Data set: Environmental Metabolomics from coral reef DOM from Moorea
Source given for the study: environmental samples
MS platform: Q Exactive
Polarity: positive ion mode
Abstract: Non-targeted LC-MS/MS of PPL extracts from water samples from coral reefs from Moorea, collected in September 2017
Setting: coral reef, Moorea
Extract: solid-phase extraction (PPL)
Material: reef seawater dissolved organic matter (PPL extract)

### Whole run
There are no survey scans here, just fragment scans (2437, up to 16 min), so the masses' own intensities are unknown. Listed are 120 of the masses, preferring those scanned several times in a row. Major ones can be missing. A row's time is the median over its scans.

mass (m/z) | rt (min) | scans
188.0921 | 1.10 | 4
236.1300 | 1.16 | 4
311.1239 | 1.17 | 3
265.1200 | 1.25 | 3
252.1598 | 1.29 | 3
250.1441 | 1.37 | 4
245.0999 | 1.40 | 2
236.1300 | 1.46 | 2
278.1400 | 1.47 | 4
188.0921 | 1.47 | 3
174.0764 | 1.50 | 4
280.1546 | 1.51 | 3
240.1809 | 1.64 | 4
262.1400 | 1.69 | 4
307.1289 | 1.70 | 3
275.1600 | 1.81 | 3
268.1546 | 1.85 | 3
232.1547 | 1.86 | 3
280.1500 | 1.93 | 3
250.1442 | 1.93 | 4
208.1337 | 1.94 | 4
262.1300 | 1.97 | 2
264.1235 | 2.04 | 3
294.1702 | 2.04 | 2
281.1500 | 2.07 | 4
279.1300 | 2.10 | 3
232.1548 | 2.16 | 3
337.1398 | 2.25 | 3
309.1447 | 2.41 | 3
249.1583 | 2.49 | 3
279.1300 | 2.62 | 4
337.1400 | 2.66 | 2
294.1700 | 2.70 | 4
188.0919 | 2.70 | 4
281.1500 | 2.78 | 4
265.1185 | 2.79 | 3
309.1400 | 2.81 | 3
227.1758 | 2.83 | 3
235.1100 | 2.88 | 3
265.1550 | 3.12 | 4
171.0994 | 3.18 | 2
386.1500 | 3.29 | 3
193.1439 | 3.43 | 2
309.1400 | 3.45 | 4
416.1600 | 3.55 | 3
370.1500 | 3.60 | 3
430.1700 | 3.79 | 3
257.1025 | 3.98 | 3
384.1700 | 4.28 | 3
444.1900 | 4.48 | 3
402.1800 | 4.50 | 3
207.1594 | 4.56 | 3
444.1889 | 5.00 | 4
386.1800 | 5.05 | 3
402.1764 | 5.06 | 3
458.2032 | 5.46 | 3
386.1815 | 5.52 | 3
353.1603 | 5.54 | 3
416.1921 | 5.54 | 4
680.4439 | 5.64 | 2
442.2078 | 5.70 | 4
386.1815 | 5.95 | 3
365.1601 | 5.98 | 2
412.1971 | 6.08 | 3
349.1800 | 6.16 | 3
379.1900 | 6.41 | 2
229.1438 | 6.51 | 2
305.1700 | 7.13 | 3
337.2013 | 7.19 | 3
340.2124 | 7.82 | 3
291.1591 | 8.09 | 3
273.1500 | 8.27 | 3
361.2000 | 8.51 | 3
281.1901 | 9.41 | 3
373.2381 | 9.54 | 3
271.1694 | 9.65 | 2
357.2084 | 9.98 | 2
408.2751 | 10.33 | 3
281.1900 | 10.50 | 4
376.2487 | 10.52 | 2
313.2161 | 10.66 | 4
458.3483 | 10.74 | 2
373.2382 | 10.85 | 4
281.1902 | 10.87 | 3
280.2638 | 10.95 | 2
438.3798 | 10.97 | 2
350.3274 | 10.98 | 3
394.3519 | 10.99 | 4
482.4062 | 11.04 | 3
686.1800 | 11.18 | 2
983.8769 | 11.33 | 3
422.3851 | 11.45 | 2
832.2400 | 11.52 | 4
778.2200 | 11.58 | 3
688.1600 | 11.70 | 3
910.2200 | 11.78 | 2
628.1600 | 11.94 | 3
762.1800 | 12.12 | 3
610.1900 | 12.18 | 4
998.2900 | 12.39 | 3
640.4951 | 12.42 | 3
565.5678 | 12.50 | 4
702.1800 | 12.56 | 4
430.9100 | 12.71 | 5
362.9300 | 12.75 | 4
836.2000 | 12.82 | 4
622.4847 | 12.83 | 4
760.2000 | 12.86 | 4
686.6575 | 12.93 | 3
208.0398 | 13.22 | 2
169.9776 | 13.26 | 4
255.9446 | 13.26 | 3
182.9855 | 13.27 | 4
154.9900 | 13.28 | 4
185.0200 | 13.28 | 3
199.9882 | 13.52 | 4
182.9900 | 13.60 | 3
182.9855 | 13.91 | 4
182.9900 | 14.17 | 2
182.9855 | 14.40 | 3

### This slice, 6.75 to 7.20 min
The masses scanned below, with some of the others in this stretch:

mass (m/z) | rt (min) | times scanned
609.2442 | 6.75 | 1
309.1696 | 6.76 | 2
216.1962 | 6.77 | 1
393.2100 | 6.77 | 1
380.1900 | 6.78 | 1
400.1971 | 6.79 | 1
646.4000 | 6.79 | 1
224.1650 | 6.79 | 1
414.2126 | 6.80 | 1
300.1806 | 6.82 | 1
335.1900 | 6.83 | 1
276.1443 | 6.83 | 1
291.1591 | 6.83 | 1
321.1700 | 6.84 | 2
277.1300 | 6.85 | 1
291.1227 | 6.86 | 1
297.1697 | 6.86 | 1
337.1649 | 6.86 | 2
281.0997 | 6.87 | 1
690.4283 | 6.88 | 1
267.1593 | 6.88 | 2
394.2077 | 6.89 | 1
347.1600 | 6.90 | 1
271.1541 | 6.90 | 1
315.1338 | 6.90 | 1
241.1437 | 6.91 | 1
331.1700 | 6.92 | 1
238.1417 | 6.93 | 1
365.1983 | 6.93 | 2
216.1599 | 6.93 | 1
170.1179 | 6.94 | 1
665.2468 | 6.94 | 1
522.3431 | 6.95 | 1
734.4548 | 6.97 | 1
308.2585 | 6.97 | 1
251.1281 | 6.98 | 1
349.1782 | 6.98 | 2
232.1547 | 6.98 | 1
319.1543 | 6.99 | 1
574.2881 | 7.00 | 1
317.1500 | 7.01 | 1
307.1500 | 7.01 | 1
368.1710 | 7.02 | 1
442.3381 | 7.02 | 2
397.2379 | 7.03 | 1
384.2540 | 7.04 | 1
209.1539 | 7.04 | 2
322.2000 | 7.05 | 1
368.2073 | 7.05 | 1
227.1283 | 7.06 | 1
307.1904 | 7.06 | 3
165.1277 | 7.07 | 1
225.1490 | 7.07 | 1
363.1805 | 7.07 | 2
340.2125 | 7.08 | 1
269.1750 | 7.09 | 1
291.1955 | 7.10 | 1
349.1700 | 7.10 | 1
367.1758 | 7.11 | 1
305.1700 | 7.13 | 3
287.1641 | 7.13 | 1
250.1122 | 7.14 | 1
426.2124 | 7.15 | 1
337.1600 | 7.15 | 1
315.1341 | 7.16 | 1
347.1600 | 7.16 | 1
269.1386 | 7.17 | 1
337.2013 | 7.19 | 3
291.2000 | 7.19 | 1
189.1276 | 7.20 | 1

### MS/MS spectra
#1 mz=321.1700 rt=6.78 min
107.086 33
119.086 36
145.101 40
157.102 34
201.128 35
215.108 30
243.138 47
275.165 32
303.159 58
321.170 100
The ion is C18H25O5+.
Peaks:
m/z 107.086 C8H11+
m/z 119.086 C9H11+
m/z 157.102 C12H13+ (loss of C6H12O5)
m/z 201.128 C14H17O+ (loss of C4H8O4)
m/z 215.108 C14H15O2+ (loss of C4H10O3)
m/z 243.138 C16H19O2+ (loss of C2H6O3)
m/z 275.165 C17H23O3+ (loss of CH2O2)
m/z 303.159 C18H23O4+ (loss of H2O)
m/z 321.170 precursor

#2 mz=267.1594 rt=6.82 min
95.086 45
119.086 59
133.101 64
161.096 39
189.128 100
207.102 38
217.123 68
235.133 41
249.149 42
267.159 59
The ion is C15H23O4+.
Peaks:
m/z 95.086 C7H11+ (loss of C8H12O4)
m/z 119.086 C9H11+ (loss of C6H12O4)
m/z 133.101 C10H13+ (loss of C5H10O4)
m/z 161.096 C11H13O+ (loss of C4H10O3)
m/z 189.128 C13H17O+ (loss of C2H6O3)
m/z 207.102 C12H15O3+ (loss of C3H8O)
m/z 217.123 C14H17O2+
m/z 235.133 C14H19O3+ (loss of CH4O)
m/z 249.149 C15H21O3+ (loss of H2O)
m/z 267.159 precursor

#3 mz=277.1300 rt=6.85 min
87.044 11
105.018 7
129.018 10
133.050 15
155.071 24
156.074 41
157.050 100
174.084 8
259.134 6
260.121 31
[M+H]+ of C12H20O7; a weak lead is Triethyl citrate, CCOC(=O)CC(O)(CC(=O)OCC)C(=O)OCC or something close to it.
Chance of each structure for C12H20O7 [M+H]+:
Triethyl citrate, CCOC(=O)CC(O)(CC(=O)OCC)C(=O)OCC, p=20%
not listed, p=80%
Peaks:
m/z 87.044 C4H7O2+ (loss of C8H14O5)
m/z 105.018 C3H5O4+ (loss of C9H16O3)
m/z 129.018 C5H5O4+ (loss of C7H16O3)
m/z 133.050 C5H9O4+ (loss of C7H12O3)
m/z 155.071 C8H11O3+ (loss of C4H10O4)
m/z 157.050 C7H9O4+ (loss of C5H12O3)

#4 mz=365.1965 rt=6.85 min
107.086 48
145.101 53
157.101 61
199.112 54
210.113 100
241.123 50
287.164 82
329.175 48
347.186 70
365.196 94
C20H29O6+; most likely C20H28O6 as [M+H]+. No structure assigned.
Peaks:
m/z 107.086 C8H11+
m/z 157.101 C12H13+
m/z 199.112 C14H15O+ (loss of C6H14O5)
m/z 287.164 C18H23O3+ (loss of C2H6O3)
m/z 329.175 C20H25O4+ (loss of 2 H2O)
m/z 347.186 C20H27O5+ (loss of H2O)
m/z 365.196 precursor

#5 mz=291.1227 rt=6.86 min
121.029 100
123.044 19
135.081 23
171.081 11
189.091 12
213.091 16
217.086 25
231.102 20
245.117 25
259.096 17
The ion is C16H19O5+.
Peaks:
m/z 121.029 C7H5O2+ (loss of C9H14O3)
m/z 123.044 C7H7O2+ (loss of C9H12O3)
m/z 135.081 C9H11O+ (loss of C7H8O4)
m/z 171.081 C12H11O+ (loss of C4H8O4)
m/z 189.091 C12H13O2+ (loss of C4H6O3)
m/z 213.091 C14H13O2+ (loss of C2H6O3)
m/z 217.086 C13H13O3+ (loss of C3H6O2)
m/z 231.102 C14H15O3+ (loss of C2H4O2)
m/z 245.117 C15H17O3+ (loss of CH2O2)
m/z 259.096 C15H15O4+ (loss of CH4O)

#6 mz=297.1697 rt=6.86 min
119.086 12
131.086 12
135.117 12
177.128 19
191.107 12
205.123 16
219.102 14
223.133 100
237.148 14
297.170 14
The ion is C16H25O5+.
Peaks:
m/z 119.086 C9H11+ (loss of C7H14O5)
m/z 131.086 C10H11+ (loss of C6H14O5)
m/z 135.117 C10H15+ (loss of C6H10O5)
m/z 177.128 C12H17O+ (loss of C4H8O4)
m/z 191.107 C12H15O2+ (loss of C4H10O3)
m/z 205.123 C13H17O2+ (loss of C3H8O3)
m/z 219.102 C13H15O3+
m/z 223.133 C13H19O3+ (loss of C3H6O2)
m/z 237.148 C14H21O3+ (loss of C2H4O2)
m/z 297.170 precursor

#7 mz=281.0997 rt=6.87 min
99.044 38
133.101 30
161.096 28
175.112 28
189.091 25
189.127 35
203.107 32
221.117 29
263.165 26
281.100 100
C12H18NaO6+; most likely C12H18O6 as [M+Na]+. No structure assigned. A better scan would help confirm this.
Peaks:
m/z 99.044 C5H7O2+ (loss of C7H11NaO4)
m/z 133.101 C10H13+ (loss of C2H5NaO6)
m/z 161.096 C11H13O+
m/z 189.091 C12H13O2+
m/z 281.100 precursor

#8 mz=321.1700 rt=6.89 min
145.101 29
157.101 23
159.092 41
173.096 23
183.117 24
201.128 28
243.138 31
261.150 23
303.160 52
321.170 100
The ion is C18H25O5+.
Peaks:
m/z 157.101 C12H13+ (loss of C6H12O5)
m/z 173.096 C12H13O+ (loss of C6H12O4)
m/z 183.117 C14H15+ (loss of C4H10O5)
m/z 201.128 C14H17O+ (loss of C4H8O4)
m/z 243.138 C16H19O2+ (loss of C2H6O3)
m/z 261.150 C16H21O3+ (loss of C2H4O2)
m/z 303.160 C18H23O4+ (loss of H2O)
m/z 321.170 precursor

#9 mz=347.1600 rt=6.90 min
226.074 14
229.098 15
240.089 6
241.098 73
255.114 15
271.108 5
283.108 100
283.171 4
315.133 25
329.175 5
C18H23N2O5+; most likely C18H22N2O5 as [M+H]+. No structure assigned.
Peaks:
m/z 226.074 C13H10N2O2+•
m/z 229.098 C13H13N2O2+ (loss of C5H10O3)
m/z 241.098 C14H13N2O2+ (loss of C4H10O3)
m/z 255.114 C15H15N2O2+ (loss of C3H8O3)
m/z 271.108 C15H15N2O3+ (loss of C3H8O2)
m/z 283.108 C16H15N2O3+

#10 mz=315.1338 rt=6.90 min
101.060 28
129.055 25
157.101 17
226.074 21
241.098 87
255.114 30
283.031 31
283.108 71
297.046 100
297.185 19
Tentative composition C17H19N2O4+. A better scan would help confirm this.
Peaks:
m/z 101.060 C5H9O2+
m/z 129.055 C6H9O3+ (loss of C11H10N2O)
m/z 157.101 C12H13+ (loss of C5H6N2O4)
m/z 226.074 C13H10N2O2+•
m/z 241.098 C14H13N2O2+ (loss of C3H6O2)
m/z 255.114 C15H15N2O2+ (loss of C2H4O2)
m/z 283.108 C16H15N2O3+ (loss of CH4O)

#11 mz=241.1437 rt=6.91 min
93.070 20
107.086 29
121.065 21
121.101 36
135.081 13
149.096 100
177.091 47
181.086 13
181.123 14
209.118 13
C13H21O4+; most likely C13H20O4 as [M+H]+. No structure assigned.
Peaks:
m/z 93.070 C7H9+ (loss of C6H12O4)
m/z 107.086 C8H11+ (loss of C5H10O4)
m/z 121.065 C8H9O+ (loss of C5H12O3)
m/z 121.101 C9H13+ (loss of C4H8O4)
m/z 135.081 C9H11O+ (loss of C4H10O3)
m/z 149.096 C10H13O+ (loss of C3H8O3)
m/z 177.091 C11H13O2+
m/z 181.086 C10H13O3+ (loss of C3H8O)
m/z 181.123 C11H17O2+ (loss of C2H4O2)
m/z 209.118 C12H17O3+ (loss of CH4O)

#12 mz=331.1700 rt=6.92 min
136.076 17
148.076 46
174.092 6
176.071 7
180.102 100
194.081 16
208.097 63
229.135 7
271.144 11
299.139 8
Fragments with one fitting formula: 136.076 C8H10NO+. Possible markers: 136.076 (tyrosine immonium).

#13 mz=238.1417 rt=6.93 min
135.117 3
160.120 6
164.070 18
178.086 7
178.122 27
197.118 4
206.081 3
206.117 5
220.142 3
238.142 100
The ion is C11H21NNaO3+. This ion alone may not settle the call.

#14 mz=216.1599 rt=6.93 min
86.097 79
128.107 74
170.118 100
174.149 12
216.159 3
[M+H]+ of C11H21NO3: Ethyl 3-(N-butylacetamido)propionate, CCCCN(CCC(=O)OCC)C(C)=O. Likely class: Carboxylic acids and derivatives.
Chance of each structure for C11H21NO3 [M+H]+:
Ethyl 3-(N-butylacetamido)propionate, CCCCN(CCC(=O)OCC)C(C)=O, p=96%
not listed, p=4%
Peaks:
m/z 86.097 C5H12N+ (loss of C6H10O3)
m/z 128.107 C7H14NO+ (*CN(CCCC)C(C)=O)
m/z 170.118 C9H16NO2+ (loss of C2H6O)
m/z 174.149 C9H20NO2+ (loss of C2H2O)
m/z 216.159 precursor

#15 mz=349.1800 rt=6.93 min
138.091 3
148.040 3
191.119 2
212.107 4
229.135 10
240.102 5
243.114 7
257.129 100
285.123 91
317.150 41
Reads as metal adduct ion.

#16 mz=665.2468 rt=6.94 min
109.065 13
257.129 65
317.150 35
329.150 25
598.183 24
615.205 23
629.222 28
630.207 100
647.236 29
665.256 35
Neutral losses: H2O to 647.236. Fragments with one fitting formula: 109.065 C7H9O+.

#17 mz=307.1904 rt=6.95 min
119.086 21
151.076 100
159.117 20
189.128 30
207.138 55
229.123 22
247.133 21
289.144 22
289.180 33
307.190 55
The ion is C18H27O4+.
Peaks:
m/z 119.086 C9H11+ (loss of C9H16O4)
m/z 151.076 C9H11O2+ (loss of C9H16O2)
m/z 159.117 C12H15+ (loss of C6H12O4)
m/z 189.128 C13H17O+ (loss of C5H10O3)
m/z 207.138 C13H19O2+ (loss of C5H8O2)
m/z 229.123 C15H17O2+
m/z 247.133 C15H19O3+ (loss of C3H8O)
m/z 289.180 C18H25O3+ (loss of H2O)
m/z 307.190 precursor

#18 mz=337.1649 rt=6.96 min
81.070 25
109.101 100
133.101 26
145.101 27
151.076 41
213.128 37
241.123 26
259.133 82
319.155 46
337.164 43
The ion is C18H25O6+.
Peaks:
m/z 81.070 C6H9+
m/z 109.101 C8H13+
m/z 133.101 C10H13+
m/z 151.076 C9H11O2+ (loss of C9H14O4)
m/z 213.128 C15H17O+ (loss of C3H8O5)
m/z 241.123 C16H17O2+
m/z 259.133 C16H19O3+ (loss of C2H6O3)
m/z 319.155 C18H23O5+ (loss of H2O)
m/z 337.164 precursor

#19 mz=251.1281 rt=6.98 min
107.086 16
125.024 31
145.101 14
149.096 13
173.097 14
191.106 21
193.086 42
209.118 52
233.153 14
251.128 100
The ion is C14H19O4+.
Peaks:
m/z 107.086 C8H11+ (loss of C6H8O4)
m/z 125.024 C6H5O3+ (loss of C8H14O)
m/z 149.096 C10H13O+ (loss of C4H6O3)
m/z 173.097 C12H13O+ (loss of C2H6O3)
m/z 191.106 C12H15O2+ (loss of C2H4O2)
m/z 193.086 C11H13O3+ (loss of C3H6O)
m/z 209.118 C12H17O3+ (loss of C2H2O)
m/z 251.128 precursor

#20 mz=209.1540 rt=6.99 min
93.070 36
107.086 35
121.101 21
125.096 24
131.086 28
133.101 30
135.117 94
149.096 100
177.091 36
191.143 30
The ion is C13H21O2+.
Peaks:
m/z 93.070 C7H9+ (loss of C6H12O2)
m/z 107.086 C8H11+ (loss of C5H10O2)
m/z 121.101 C9H13+ (loss of C4H8O2)
m/z 125.096 C8H13O+ (loss of C5H8O)
m/z 131.086 C10H11+
m/z 133.101 C10H13+ (loss of C3H8O2)
m/z 135.117 C10H15+ (loss of C3H6O2)
m/z 149.096 C10H13O+ (loss of C3H8O)
m/z 191.143 C13H19O+ (loss of H2O)

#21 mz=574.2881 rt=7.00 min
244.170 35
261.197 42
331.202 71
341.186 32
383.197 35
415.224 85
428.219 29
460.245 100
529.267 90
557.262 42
C28H40N5O8+; most likely C28H39N5O8 as [M+H]+. No structure assigned.
Peaks:
m/z 244.170 C16H22NO+
m/z 261.197 C16H25N2O+
m/z 331.202 C19H27N2O3+
m/z 341.186 C20H25N2O3+
m/z 383.197 C22H27N2O4+ (loss of C6H13N3O4)
m/z 415.224 C23H31N2O5+ (loss of C5H9N3O3)
m/z 428.219 C23H30N3O5+ (loss of C5H10N2O3)
m/z 460.245 C24H34N3O6+ (loss of C4H6N2O2)
m/z 529.267 C27H37N4O7+ (loss of CH3NO)
m/z 557.262 C28H37N4O8+ (loss of NH3)

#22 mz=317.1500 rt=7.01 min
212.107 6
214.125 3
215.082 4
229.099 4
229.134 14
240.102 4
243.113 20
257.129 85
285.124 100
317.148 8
C17H21N2O4+; most likely C17H20N2O4 as [M+H]+. No structure assigned.
Peaks:
m/z 212.107 C14H14NO+ (loss of C3H7NO3)
m/z 229.134 C14H17N2O+ (loss of C3H4O3)
m/z 243.113 C14H15N2O2+ (loss of C3H6O2)
m/z 257.129 C15H17N2O2+ (loss of C2H4O2)
m/z 285.124 C16H17N2O3+ (loss of CH4O)
m/z 317.148 precursor

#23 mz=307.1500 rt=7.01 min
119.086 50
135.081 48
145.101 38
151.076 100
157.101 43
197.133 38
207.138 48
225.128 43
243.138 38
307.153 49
Fragments with one fitting formula: 157.101 C12H13+, 151.076 C9H11O2+, 135.081 C9H11O+, 119.086 C9H11+.

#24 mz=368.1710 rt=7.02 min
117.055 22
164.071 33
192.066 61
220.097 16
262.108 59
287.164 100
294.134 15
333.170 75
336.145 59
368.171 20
Tentative composition C18H26NO7+.
Peaks:
m/z 117.055 C5H9O3+
m/z 164.071 C9H10NO2+
m/z 192.066 C10H10NO3+ (loss of C8H16O4)
m/z 220.097 C12H14NO3+ (loss of C6H12O4)
m/z 262.108 C14H16NO4+ (loss of C4H10O3)
m/z 294.134 C15H20NO5+ (loss of C3H6O2)
m/z 336.145 C17H22NO6+ (loss of CH4O)
m/z 368.171 precursor

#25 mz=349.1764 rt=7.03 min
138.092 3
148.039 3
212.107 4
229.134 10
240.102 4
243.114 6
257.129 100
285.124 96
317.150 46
C18H25N2O5+; most likely C18H24N2O5 as [M+H]+. No structure assigned.
Peaks:
m/z 212.107 C14H14NO+ (loss of C4H11NO4)
m/z 229.134 C14H17N2O+ (loss of C4H8O4)
m/z 243.114 C14H15N2O2+ (loss of C4H10O3)
m/z 257.129 C15H17N2O2+ (loss of C3H8O3)
m/z 285.124 C16H17N2O3+
m/z 317.150 C17H21N2O4+ (loss of CH4O)

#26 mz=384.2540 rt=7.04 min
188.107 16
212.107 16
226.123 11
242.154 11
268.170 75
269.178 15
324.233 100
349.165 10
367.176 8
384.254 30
The ion is C24H34NO3+.
Peaks:
m/z 188.107 C12H14NO+ (loss of C12H20O2)
m/z 212.107 C14H14NO+ (loss of C10H20O2)
m/z 226.123 C15H16NO+ (loss of C9H18O2)
m/z 242.154 C16H20NO+ (loss of C8H14O2)
m/z 268.170 C18H22NO+ (loss of C6H12O2)
m/z 269.178 C18H23NO+•
m/z 324.233 C22H30NO+ (loss of C2H4O2)
m/z 384.254 precursor

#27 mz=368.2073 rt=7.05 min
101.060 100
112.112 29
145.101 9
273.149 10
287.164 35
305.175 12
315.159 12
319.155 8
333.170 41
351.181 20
The ion is C19H30NO6+.
Peaks:
m/z 101.060 C5H9O2+
m/z 273.149 C17H21O3+
m/z 287.164 C18H23O3+
m/z 305.175 C18H25O4+ (loss of CH5NO2)
m/z 315.159 C19H23O4+ (loss of 2 H2O + NH3)
m/z 319.155 C18H23O5+
m/z 333.170 C19H25O5+ (loss of H2O + NH3)
m/z 351.181 C19H27O6+ (loss of NH3)

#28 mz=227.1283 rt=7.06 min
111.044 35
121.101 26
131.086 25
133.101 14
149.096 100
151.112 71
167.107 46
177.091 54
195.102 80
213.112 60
Level 3: related to the [M+H]+ ion of Methyl jasmonate, CCC=CCC1C(=O)CCC1CC(=O)OC, with +O -CH2 (+1.9793 Da). 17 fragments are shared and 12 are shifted. Ion C12H19O4+, neutral C12H18O4. Treat the relationship as a lead only.
Peaks:
m/z 111.044 C6H7O2+ (loss of C6H12O2)
m/z 121.101 C9H13+ (loss of C3H6O4)
m/z 131.086 C10H11+
m/z 133.101 C10H13+ (loss of C2H6O4)
m/z 149.096 C10H13O+ (loss of C2H6O3)
m/z 151.112 C10H15O+ (loss of C2H4O3)
m/z 167.107 C10H15O2+ (loss of C2H4O2)
m/z 177.091 C11H13O2+
m/z 195.102 C11H15O3+ (loss of CH4O)

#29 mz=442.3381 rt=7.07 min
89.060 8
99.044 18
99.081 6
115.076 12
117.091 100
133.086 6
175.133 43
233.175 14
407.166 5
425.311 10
[M+NH4]+ of C21H44O8, probably PPG (7), CC(O)COC(C)COC(C)COC(C)COC(C)COC(C)COC(C)CO. Likely class: Organooxygen compounds.
Chance of each structure for C21H44O8 [M+NH4]+:
PPG (7), CC(O)COC(C)COC(C)COC(C)COC(C)COC(C)COC(C)CO, p=71%
CC(O)COCC(C)OCC(C)OCC(C)OCC(C)OCC(C)OCC(C)O, p=4%
not listed, p=25%
Peaks:
m/z 89.060 C4H9O2+ (*COC(C)CO)
m/z 99.044 C5H7O2+
m/z 99.081 C6H11O+
m/z 115.076 C6H11O2+
m/z 117.091 C6H13O2+
m/z 133.086 C6H13O3+
m/z 175.133 C9H19O3+
m/z 233.175 C12H25O4+
m/z 425.311 C21H45O8+ (loss of NH3)

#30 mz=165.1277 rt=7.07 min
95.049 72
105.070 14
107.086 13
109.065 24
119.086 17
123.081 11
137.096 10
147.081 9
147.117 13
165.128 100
The ion is C11H17O+.
Peaks:
m/z 95.049 C6H7O+ (loss of C5H10)
m/z 105.070 C8H9+ (loss of C3H8O)
m/z 107.086 C8H11+ (loss of C3H6O)
m/z 109.065 C7H9O+ (loss of C4H8)
m/z 119.086 C9H11+ (loss of C2H6O)
m/z 123.081 C8H11O+ (loss of C3H6)
m/z 137.096 C9H13O+ (loss of C2H4)
m/z 147.117 C11H15+ (loss of H2O)
m/z 165.128 precursor

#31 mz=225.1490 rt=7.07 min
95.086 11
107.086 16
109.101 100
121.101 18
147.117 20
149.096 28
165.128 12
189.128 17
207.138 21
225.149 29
C13H21O3+; most likely C13H20O3 as [M+H]+. No structure assigned.
Peaks:
m/z 95.086 C7H11+ (loss of C6H10O3)
m/z 107.086 C8H11+ (loss of C5H10O3)
m/z 109.101 C8H13+ (loss of C5H8O3)
m/z 121.101 C9H13+ (loss of C4H8O3)
m/z 147.117 C11H15+ (loss of C2H6O3)
m/z 149.096 C10H13O+ (loss of C3H8O2)
m/z 165.128 C11H17O+ (loss of C2H4O2)
m/z 189.128 C13H17O+ (loss of 2 H2O)
m/z 207.138 C13H19O2+ (loss of H2O)
m/z 225.149 precursor

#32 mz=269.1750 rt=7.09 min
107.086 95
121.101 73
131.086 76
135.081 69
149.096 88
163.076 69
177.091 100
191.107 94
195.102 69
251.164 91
The ion is C15H25O4+.
Peaks:
m/z 107.086 C8H11+ (loss of C7H14O4)
m/z 121.101 C9H13+ (loss of C6H12O4)
m/z 131.086 C10H11+
m/z 135.081 C9H11O+ (loss of C6H14O3)
m/z 149.096 C10H13O+ (loss of C5H12O3)
m/z 191.107 C12H15O2+
m/z 195.102 C11H15O3+ (loss of C4H10O)
m/z 251.164 C15H23O3+ (loss of H2O)

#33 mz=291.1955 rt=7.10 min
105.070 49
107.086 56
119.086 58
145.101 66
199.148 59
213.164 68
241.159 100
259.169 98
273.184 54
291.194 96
Neutral losses: CH4O to 259.169. Fragments with one fitting formula: 119.086 C9H11+, 107.086 C8H11+, 105.070 C8H9+.

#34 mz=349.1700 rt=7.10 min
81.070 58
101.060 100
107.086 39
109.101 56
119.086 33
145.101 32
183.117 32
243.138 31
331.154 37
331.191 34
Fragments with one fitting formula: 119.086 C9H11+, 109.101 C8H13+, 107.086 C8H11+, 101.060 C5H9O2+, 81.070 C6H9+. Ranked ion formulas (unconfirmed): C17H25N4O2S+, score 0.26.

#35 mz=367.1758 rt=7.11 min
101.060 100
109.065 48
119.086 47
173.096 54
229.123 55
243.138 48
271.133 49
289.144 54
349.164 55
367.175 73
C19H27O7+; most likely C19H26O7 as [M+H]+. No structure assigned.
Peaks:
m/z 101.060 C5H9O2+
m/z 109.065 C7H9O+
m/z 119.086 C9H11+
m/z 173.096 C12H13O+ (loss of C7H14O6)
m/z 229.123 C15H17O2+ (loss of C4H10O5)
m/z 243.138 C16H19O2+ (loss of C3H8O5)
m/z 271.133 C17H19O3+
m/z 289.144 C17H21O4+ (loss of C2H6O3)
m/z 367.175 precursor

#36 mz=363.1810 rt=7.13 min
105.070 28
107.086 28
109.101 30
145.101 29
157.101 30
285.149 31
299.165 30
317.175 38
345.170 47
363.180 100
The ion is C20H27O6+.
Peaks:
m/z 105.070 C8H9+
m/z 107.086 C8H11+
m/z 109.101 C8H13+
m/z 157.101 C12H13+
m/z 285.149 C18H21O3+ (loss of C2H6O3)
m/z 299.165 C19H23O3+ (loss of CH2O2 + H2O)
m/z 317.175 C19H25O4+ (loss of CH2O2)
m/z 345.170 C20H25O5+ (loss of H2O)
m/z 363.180 precursor

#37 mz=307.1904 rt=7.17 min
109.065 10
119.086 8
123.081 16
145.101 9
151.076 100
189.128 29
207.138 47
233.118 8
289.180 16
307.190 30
The ion is C18H27O4+.
Peaks:
m/z 109.065 C7H9O+ (loss of C11H18O3)
m/z 119.086 C9H11+ (loss of C9H16O4)
m/z 123.081 C8H11O+ (loss of C10H16O3)
m/z 151.076 C9H11O2+ (loss of C9H16O2)
m/z 189.128 C13H17O+ (loss of C5H10O3)
m/z 207.138 C13H19O2+ (loss of C5H8O2)
m/z 233.118 C14H17O3+ (loss of C4H10O)
m/z 289.180 C18H25O3+ (loss of H2O)
m/z 307.190 precursor

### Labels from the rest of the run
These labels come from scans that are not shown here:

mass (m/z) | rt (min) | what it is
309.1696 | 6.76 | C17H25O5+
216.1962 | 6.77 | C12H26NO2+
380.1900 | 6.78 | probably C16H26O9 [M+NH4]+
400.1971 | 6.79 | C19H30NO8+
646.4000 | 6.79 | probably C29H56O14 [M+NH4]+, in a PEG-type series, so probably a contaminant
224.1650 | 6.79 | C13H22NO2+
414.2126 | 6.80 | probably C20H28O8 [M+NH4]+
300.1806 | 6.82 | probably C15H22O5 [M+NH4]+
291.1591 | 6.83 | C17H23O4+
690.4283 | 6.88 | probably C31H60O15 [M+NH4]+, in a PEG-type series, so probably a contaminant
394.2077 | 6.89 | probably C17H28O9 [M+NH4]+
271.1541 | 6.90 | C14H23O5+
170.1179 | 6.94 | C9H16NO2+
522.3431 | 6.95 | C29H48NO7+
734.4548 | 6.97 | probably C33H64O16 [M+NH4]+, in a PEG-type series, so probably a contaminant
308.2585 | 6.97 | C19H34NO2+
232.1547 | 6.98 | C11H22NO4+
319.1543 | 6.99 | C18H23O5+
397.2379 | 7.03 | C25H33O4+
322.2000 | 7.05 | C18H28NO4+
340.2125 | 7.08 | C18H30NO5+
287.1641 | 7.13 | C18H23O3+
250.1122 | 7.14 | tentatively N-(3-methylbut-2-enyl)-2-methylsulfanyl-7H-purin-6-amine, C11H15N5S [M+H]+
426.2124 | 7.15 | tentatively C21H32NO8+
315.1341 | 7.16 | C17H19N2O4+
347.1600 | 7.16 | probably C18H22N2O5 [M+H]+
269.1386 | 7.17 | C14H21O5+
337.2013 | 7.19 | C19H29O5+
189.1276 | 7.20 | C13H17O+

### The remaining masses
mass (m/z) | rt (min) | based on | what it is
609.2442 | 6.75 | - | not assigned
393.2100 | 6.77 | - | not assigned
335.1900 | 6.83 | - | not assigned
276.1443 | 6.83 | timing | probably [M+NH4]+ of the molecule that gives 281.0997 (C12H18O6)
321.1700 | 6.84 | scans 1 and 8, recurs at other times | C18H25O5+ (perhaps background, or a peak's tail)
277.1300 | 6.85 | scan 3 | tentatively Triethyl citrate or an isomer, C12H20O7 [M+H]+, usually a lab contaminant
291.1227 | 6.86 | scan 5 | C16H19O5+
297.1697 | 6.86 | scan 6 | C16H25O5+
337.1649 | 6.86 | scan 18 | C18H25O6+
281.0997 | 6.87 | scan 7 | probably C12H18O6 [M+Na]+
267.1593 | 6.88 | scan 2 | C15H23O4+
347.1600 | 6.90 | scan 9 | probably C18H22N2O5 [M+H]+
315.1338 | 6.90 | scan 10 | tentatively C17H19N2O4+
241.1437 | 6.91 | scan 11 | probably C13H20O4 [M+H]+
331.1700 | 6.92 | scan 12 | not assigned
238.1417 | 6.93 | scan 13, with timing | probably [M+Na]+ of the molecule that gives 216.1599 (Ethyl 3-(N-butylacetamido)propionate)
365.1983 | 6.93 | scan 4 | probably C20H28O6 [M+H]+
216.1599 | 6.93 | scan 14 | Ethyl 3-(N-butylacetamido)propionate, C11H21NO3 [M+H]+
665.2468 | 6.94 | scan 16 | not assigned
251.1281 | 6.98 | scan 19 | C14H19O4+
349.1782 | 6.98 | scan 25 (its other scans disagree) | probably C18H24N2O5 [M+H]+
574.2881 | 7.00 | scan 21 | probably C28H39N5O8 [M+H]+
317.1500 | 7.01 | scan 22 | probably C17H20N2O4 [M+H]+
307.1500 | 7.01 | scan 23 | not assigned
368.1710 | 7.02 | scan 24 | tentatively C18H26NO7+
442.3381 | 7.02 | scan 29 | likely PPG (7), C21H44O8 [M+NH4]+, usually a lab contaminant
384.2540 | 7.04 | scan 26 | C24H34NO3+
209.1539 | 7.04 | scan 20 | C13H21O2+
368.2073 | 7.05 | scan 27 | C19H30NO6+
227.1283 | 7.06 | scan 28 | probably C12H18O4 [M+H]+
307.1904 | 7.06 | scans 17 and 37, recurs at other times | C18H27O4+ (perhaps background, or a peak's tail)
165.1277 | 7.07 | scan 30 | C11H17O+
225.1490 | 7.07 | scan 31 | probably C13H20O3 [M+H]+
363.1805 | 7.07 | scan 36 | C20H27O6+
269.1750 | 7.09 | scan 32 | C15H25O4+
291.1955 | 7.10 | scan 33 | not assigned
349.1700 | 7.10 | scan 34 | not assigned
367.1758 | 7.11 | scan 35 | probably C19H26O7 [M+H]+
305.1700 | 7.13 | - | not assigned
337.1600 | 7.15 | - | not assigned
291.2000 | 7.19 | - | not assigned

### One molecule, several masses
- At 6.87 min, 2 masses probably come from one molecule, C12H18O6: 281.0997 [M+Na]+ and 276.1443 [M+NH4]+.
- At 6.93 min, 2 masses probably come from one molecule, Ethyl 3-(N-butylacetamido)propionate (C11H21NO3): 216.1599 [M+H]+ and 238.1417 [M+Na]+.